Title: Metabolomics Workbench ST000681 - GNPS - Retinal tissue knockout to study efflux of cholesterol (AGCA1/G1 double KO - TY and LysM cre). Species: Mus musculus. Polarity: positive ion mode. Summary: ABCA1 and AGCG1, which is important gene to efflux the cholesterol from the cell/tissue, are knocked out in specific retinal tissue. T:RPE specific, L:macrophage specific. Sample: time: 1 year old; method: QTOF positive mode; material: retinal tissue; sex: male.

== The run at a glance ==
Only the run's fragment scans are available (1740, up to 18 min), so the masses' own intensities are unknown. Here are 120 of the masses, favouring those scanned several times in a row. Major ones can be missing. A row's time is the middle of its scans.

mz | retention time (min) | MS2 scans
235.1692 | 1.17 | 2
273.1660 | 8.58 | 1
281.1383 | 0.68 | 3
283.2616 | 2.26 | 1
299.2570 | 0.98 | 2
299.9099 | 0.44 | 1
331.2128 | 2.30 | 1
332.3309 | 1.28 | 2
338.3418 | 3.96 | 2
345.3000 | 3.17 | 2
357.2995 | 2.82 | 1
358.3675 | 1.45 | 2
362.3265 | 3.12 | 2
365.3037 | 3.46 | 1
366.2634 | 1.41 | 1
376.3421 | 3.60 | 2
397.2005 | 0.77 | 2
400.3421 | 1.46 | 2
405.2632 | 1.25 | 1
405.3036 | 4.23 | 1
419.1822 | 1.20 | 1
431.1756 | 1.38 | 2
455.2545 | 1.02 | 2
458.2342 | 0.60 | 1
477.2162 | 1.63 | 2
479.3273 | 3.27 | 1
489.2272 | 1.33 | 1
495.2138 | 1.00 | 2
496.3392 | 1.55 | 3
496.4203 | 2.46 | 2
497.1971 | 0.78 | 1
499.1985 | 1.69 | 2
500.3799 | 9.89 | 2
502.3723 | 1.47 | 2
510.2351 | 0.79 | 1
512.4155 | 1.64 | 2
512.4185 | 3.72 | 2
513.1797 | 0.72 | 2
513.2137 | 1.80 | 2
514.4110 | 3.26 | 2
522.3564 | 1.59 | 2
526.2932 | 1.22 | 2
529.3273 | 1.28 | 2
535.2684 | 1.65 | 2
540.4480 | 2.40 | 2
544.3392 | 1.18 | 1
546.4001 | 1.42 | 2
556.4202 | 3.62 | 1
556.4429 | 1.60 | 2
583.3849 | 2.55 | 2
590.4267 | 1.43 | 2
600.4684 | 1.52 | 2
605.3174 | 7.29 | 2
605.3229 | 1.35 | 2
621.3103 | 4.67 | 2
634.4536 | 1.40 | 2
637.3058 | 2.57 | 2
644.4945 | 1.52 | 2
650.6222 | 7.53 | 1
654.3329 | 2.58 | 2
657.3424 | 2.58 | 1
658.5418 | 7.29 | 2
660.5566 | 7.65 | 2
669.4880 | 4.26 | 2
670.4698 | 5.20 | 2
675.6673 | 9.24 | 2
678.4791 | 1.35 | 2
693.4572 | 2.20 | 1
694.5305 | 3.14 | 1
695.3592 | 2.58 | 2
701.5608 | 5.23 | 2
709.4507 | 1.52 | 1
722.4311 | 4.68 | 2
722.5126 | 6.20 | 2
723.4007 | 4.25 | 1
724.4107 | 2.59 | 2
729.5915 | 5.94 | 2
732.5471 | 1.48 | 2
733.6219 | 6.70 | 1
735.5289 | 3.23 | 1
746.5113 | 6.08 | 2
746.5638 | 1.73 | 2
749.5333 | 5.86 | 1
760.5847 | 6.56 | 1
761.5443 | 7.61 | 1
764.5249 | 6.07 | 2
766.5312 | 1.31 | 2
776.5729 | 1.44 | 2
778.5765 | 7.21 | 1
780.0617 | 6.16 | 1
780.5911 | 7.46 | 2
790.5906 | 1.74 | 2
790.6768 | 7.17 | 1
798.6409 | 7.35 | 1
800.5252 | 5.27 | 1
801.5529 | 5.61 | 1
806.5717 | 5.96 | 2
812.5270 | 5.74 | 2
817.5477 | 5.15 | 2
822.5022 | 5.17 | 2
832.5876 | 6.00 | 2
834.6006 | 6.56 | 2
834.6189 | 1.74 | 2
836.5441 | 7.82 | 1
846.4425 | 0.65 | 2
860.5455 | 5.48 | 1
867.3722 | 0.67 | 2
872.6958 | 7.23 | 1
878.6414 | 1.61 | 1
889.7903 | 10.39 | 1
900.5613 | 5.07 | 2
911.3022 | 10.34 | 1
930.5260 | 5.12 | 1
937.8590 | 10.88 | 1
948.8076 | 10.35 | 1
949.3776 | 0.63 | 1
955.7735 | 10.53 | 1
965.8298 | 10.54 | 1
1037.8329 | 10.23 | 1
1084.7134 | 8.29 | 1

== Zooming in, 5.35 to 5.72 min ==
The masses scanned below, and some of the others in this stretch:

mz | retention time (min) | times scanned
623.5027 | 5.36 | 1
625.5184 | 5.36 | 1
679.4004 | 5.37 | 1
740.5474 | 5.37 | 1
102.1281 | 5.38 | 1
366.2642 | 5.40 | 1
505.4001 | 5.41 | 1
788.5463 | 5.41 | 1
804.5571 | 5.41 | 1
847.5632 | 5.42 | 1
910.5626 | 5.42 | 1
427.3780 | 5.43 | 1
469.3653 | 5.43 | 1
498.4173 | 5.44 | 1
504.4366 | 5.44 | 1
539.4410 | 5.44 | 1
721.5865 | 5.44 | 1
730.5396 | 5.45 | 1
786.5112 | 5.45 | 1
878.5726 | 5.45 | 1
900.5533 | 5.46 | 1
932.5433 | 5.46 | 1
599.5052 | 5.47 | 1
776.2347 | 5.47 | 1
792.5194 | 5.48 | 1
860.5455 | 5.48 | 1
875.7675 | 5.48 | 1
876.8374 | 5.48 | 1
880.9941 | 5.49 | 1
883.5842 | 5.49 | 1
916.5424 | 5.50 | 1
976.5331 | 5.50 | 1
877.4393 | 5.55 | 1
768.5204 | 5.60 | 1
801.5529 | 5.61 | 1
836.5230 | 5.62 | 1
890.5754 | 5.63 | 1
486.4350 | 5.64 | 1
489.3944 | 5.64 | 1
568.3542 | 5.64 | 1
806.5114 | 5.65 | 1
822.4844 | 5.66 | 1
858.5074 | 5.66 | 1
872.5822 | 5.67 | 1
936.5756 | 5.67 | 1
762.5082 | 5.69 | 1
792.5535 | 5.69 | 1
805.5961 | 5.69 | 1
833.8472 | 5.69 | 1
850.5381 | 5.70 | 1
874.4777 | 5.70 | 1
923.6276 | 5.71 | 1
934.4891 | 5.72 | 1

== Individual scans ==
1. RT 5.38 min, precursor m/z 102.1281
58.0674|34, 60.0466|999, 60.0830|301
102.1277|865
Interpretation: Tentative composition C6H16N+. Some main peaks are unassigned, so the spectrum may be mixed.

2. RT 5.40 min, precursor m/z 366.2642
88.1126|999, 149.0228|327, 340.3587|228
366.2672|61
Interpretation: Tentative composition C21H36NO4+.
Peaks:
- m/z 149.0228 C8H5O3+
- m/z 366.2672 C21H36NO4+ (precursor)

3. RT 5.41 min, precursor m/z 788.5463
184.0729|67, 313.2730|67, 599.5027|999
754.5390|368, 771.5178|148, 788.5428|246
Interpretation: The ion is C42H79NO10P+.
Peaks:
- m/z 184.0729 C5H15NO4P+
- m/z 313.2730 C19H37O3+
- m/z 599.5027 C39H67O4+
- m/z 771.5178 C42H76O10P+ (loss of NH3)
- m/z 788.5428 C42H79NO10P+ (precursor)

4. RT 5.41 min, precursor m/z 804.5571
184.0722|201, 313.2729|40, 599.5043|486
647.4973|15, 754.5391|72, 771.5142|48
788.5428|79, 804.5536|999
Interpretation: C46H79NO8P+; most likely C46H78NO8P as [M+H]+. No structure assigned.
Peaks:
- m/z 184.0722 C5H15NO4P+
- m/z 313.2729 C19H37O3+
- m/z 599.5043 C39H67O4+
- m/z 754.5391 C42H77NO8P+ (loss of C4H2)
- m/z 804.5536 C46H79NO8P+ (precursor)

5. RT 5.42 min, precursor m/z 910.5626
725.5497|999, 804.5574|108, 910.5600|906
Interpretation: PS 46:11, C52H80NO10P, [M+H]+; phosphatidylserine by its class-specific fragments. Sum composition; the individual chains are not resolved.

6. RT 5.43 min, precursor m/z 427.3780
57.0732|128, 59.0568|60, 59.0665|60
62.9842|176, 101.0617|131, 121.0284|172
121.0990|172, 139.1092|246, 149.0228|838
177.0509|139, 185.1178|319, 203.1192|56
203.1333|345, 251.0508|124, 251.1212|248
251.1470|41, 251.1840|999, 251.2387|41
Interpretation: Tentative composition C26H51O4+. This scan alone may not settle the call. Some main peaks are unassigned, so the spectrum may be mixed.

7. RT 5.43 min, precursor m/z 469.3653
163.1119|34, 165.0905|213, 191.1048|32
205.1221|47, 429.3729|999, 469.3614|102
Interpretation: C29H50NaO3+; most likely C29H50O3 as [M+Na]+. No structure assigned.
Peaks:
- m/z 165.0905 C10H13O2+
- m/z 205.1221 C13H17O2+
- m/z 429.3729 C29H49O2+ (loss of HNaO)
- m/z 469.3614 C29H50NaO3+ (precursor)
Ranked candidates for C29H50O3 [M+Na]+:
- Cc1c(O)c(C)c2c(c1CO)OC(C)(CCCC(C)CCCC(C)CCCC(C)C)CC2 (15%)
- 13-hydroxy-alpha-tocopherol, Cc1c(C)c2c(c(C)c1O)CCC(C)(CCCC(C)CCCC(C)CCCC(C)CO)O2 (10%)
- Tocopherylquinone, CC1=C(C)C(=O)C(CCC(C)(O)CCCC(C)CCCC(C)CCCC(C)C)=C(C)C1=O (9%)
- Cc1c(C)c2c(c(C)c1O)CCC(C)(CCCC(C)CCCC(C)CCCC(C)(C)O)O2 (7%)
- other (59%)

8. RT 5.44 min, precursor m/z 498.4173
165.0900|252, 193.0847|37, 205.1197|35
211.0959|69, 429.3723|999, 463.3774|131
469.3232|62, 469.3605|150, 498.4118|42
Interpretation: Tentative composition C29H56NO5+.

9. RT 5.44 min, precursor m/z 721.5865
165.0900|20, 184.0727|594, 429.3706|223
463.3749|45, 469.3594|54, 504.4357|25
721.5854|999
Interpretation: Tentative composition C39H82N2O7P+.
Peaks:
- m/z 184.0727 C5H15NO4P+
- m/z 429.3706 C24H49N2O4+
- m/z 721.5854 C39H82N2O7P+ (precursor)

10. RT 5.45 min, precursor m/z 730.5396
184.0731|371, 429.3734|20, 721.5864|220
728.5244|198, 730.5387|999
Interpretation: C40H77NO8P+; most likely C40H76NO8P as [M+H]+. No structure assigned.

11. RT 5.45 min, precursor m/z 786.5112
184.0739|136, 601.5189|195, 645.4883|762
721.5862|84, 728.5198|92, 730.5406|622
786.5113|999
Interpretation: Formula only (level 4): ion C45H73NO8P+; adduct uncertain.
Peaks:
- m/z 184.0739 C5H15NO4P+
- m/z 601.5189 C39H69O4+ (loss of C6H4NO4P)
- m/z 645.4883 C43H65O4+ (loss of C2H8NO4P)
- m/z 786.5113 C45H73NO8P+ (precursor)

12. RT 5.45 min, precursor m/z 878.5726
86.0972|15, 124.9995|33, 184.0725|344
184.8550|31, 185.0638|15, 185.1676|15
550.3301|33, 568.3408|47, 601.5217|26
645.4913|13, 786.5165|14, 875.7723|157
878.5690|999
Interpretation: Lipid: PC 44:12 (C52H80NO8P, [M+H]+).
Peaks:
- m/z 86.0972 C5H12N+
- m/z 124.9995 C2H6O4P+
- m/z 184.0725 C5H15NO4P+
- m/z 550.3301 C30H49NO6P+
- m/z 878.5690 C52H81NO8P+ (precursor)

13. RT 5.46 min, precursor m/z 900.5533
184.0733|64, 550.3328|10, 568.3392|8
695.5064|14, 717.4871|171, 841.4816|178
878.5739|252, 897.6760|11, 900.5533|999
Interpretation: Appears at about the same time as scan 12, and the two masses fit one molecule, C52H80NO8P, as [M+H]+ there and [M+Na]+ here. So this ion is probably C52H80NNaO8P+.
Peaks:
- m/z 841.4816 C49H71NaO8P+ (loss of C3H9N)
- m/z 900.5533 C52H80NNaO8P+ (precursor)

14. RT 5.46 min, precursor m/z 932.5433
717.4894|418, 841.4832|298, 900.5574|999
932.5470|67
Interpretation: Appears at about the same time as scan 5, and together they fit one molecule, C52H80NO10P, as [M+H]+ there and [M+Na]+ here. So this ion is probably C52H80NNaO10P+.

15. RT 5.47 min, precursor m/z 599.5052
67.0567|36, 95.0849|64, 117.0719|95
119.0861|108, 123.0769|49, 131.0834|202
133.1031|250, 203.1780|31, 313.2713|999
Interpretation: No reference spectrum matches. No formula scored well. Low-mass fragments fit 119.0861 C9H11+, 95.0849 C7H11+.

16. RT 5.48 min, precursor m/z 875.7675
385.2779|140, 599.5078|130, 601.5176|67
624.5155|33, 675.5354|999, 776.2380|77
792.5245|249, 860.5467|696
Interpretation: Tentatively the lipid HexCer 44:0;O3 (C50H99NO9, [M+NH4]+).
Peaks:
- m/z 601.5176 C34H69N2O6+
- m/z 675.5354 C38H75O9+

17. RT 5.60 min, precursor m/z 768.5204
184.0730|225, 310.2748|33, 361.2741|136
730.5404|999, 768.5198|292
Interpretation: Tentative composition C42H75NO9P+. This scan alone may not settle the call. Some main peaks are unassigned, so the spectrum may be mixed.

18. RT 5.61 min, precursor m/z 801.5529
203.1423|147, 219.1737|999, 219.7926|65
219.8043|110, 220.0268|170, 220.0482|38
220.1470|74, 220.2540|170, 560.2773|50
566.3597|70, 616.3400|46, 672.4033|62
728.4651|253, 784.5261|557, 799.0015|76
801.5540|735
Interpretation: Tentatively Irganox 3114, CC(C)(C)c1cc(Cn2c(=O)n(Cc3cc(C(C)(C)C)c(O)c(C(C)(C)C)c3)c(=O)n(Cc3cc(C(C)(C)C)c(O)c(C(C)(C)C)c3)c2=O)cc(C(C)(C)C)c1O (C48H69N3O6, [M+NH4]+). Likely class: Benzene and substituted derivatives.
Peaks:
- m/z 203.1423 C14H19O+
- m/z 219.1737 C15H23O+
- m/z 560.2773 C32H38N3O6+
- m/z 616.3400 C36H46N3O6+ (loss of C12H27N)
- m/z 672.4033 C40H54N3O6+ (loss of C8H19N)
- m/z 728.4651 C44H62N3O6+ (loss of C4H11N)
- m/z 784.5261 C48H70N3O6+ (loss of NH3)
- m/z 801.5540 C48H73N4O6+ (precursor)
Ranked candidates for C48H69N3O6 [M+NH4]+:
- Irganox 3114, CC(C)(C)c1cc(Cn2c(=O)n(Cc3cc(C(C)(C)C)c(O)c(C(C)(C)C)c3)c(=O)n(Cc3cc(C(C)(C)C)c(O)c(C(C)(C)C)c3)c2=O)cc(C(C)(C)C)c1O (65%)
- other (35%)

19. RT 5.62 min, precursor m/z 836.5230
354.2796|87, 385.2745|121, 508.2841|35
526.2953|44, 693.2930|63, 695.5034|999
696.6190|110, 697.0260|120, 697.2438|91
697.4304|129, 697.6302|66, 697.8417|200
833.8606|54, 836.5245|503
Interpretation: phosphatidylethanolamine; PE 44:12; C49H74NO8P; [M+H]+. Only the total of carbons and double bonds is known.
Peaks:
- m/z 354.2796 C24H36NO+
- m/z 385.2745 C25H37O3+
- m/z 695.5034 C47H67O4+ (loss of C2H8NO4P)
- m/z 836.5245 C49H75NO8P+ (precursor)

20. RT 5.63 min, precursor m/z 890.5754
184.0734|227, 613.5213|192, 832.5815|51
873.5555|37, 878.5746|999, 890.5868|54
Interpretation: Tentative composition C46H85NO13P+. This scan alone may not settle the call.
Peaks:
- m/z 184.0734 C5H15NO4P+

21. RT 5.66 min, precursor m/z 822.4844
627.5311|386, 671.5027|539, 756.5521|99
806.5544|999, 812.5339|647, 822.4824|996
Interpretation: Appears at about the same time as scan 18, and the two masses fit one molecule, C48H69N3O6, as [M+NH4]+ there and [M+K]+ here. So this ion is probably C48H69KN3O6+.

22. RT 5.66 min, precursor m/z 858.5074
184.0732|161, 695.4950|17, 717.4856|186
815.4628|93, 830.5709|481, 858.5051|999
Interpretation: Comes out with scan 19, and together they fit one molecule, C49H74NO8P, as [M+H]+ there and [M+Na]+ here. The ion is then C49H74NNaO8P+.

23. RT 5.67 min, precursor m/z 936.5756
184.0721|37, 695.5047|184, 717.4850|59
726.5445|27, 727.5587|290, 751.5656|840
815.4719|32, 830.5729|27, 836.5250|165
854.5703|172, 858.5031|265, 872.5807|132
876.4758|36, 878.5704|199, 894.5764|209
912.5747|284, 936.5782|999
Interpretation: Tentatively the lipid PS 48:12 (C54H82NO10P, [M+H]+).
Peaks:
- m/z 184.0721 C5H15NO4P+
- m/z 717.4850 C42H70O7P+
- m/z 854.5703 C50H81NO8P+ (loss of C4H2O2)
- m/z 858.5031 C51H73NO8P+
- m/z 878.5704 C52H81NO8P+ (loss of C2H2O2)
- m/z 894.5764 C53H83O9P+•
- m/z 936.5782 C54H83NO10P+ (precursor)

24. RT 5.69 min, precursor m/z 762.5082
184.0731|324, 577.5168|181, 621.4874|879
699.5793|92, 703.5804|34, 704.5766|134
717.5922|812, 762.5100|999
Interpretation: Tentative composition C43H73NO8P+.
Peaks:
- m/z 184.0731 C5H15NO4P+
- m/z 577.5168 C37H69O4+ (loss of C6H4NO4P)
- m/z 621.4874 C41H65O4+ (loss of C2H8NO4P)
- m/z 762.5100 C43H73NO8P+ (precursor)

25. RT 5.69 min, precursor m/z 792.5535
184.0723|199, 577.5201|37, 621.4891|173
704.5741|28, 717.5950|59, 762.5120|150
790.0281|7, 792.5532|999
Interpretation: Tentative composition C45H79NO8P+. This scan alone may not settle the call.
Peaks:
- m/z 184.0723 C5H15NO4P+
- m/z 577.5201 C37H69O4+
- m/z 621.4891 C41H65O4+
- m/z 704.5741 C43H79NO4P+ (loss of C2O4)
- m/z 792.5532 C45H79NO8P+ (precursor)

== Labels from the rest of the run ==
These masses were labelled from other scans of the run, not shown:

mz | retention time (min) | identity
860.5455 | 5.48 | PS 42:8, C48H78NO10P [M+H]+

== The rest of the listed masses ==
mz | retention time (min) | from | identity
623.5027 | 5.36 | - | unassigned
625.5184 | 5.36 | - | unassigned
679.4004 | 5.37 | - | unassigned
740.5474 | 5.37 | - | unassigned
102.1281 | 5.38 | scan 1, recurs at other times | tentatively C6H16N+ (the spectrum may be mixed) (perhaps background, or a peak's tail)
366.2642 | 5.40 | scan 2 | tentatively C21H36NO4+
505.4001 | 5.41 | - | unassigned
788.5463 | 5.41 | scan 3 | C42H79NO10P+
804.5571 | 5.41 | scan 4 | probably C46H78NO8P [M+H]+
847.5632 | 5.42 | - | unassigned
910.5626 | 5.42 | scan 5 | PS 46:11, C52H80NO10P [M+H]+
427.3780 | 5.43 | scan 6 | tentatively C26H51O4+ (the spectrum may be mixed)
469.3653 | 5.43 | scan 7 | probably C29H50O3 [M+Na]+
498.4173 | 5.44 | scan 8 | tentatively C29H56NO5+
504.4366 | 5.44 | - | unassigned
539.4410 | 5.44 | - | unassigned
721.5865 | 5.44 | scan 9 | tentatively C39H82N2O7P+
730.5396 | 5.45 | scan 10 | probably C40H76NO8P [M+H]+
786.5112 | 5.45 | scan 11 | C45H73NO8P+
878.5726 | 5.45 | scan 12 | PC 44:12, C52H80NO8P [M+H]+
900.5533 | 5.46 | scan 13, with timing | probably [M+Na]+ of the molecule that gives 878.5726 (PC 44:12)
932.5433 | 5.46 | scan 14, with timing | probably [M+Na]+ of the molecule that gives 910.5626 (PS 46:11)
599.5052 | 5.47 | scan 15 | unassigned
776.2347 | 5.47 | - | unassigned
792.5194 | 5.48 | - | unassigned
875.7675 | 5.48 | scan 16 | tentatively HexCer 44:0;O3, C50H99NO9 [M+NH4]+
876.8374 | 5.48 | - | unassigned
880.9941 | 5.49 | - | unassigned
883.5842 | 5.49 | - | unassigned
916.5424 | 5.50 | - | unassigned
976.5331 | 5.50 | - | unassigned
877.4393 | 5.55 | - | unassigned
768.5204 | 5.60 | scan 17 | tentatively C42H75NO9P+ (the spectrum may be mixed)
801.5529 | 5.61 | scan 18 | tentatively Irganox 3114, C48H69N3O6 [M+NH4]+, usually a lab contaminant
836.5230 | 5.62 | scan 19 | PE 44:12, C49H74NO8P [M+H]+
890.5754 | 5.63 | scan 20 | tentatively C46H85NO13P+
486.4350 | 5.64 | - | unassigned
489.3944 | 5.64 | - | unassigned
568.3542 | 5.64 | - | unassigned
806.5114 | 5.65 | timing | probably [M+Na]+ of the molecule that gives 801.5529 (tentatively Irganox 3114), usually a lab contaminant
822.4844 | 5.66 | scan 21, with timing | probably [M+K]+ of the molecule that gives 801.5529 (tentatively Irganox 3114), usually a lab contaminant
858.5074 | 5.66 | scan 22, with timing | probably [M+Na]+ of the molecule that gives 836.5230 (PE 44:12)
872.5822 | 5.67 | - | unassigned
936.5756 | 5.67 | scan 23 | tentatively PS 48:12, C54H82NO10P [M+H]+
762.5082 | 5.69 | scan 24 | tentatively C43H73NO8P+
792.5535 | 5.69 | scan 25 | tentatively C45H79NO8P+
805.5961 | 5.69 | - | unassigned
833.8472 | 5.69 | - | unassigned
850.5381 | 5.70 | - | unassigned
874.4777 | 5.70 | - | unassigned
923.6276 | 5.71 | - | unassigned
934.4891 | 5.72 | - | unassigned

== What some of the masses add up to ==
- At 5.42 min, 2 masses probably come from one molecule, PS 46:11 (C52H80NO10P): 910.5626 [M+H]+ and 932.5433 [M+Na]+.
- At 5.45 min, 2 masses probably come from one molecule, PC 44:12 (C52H80NO8P): 878.5726 [M+H]+ and 900.5533 [M+Na]+.
- At 5.61 min, 3 masses probably come from one molecule, tentatively Irganox 3114 (C48H69N3O6), usually a lab contaminant: 801.5529 [M+NH4]+, 806.5114 [M+Na]+ and 822.4844 [M+K]+.
- At 5.62 min, 2 masses probably come from one molecule, PE 44:12 (C49H74NO8P): 836.5230 [M+H]+ and 858.5074 [M+Na]+.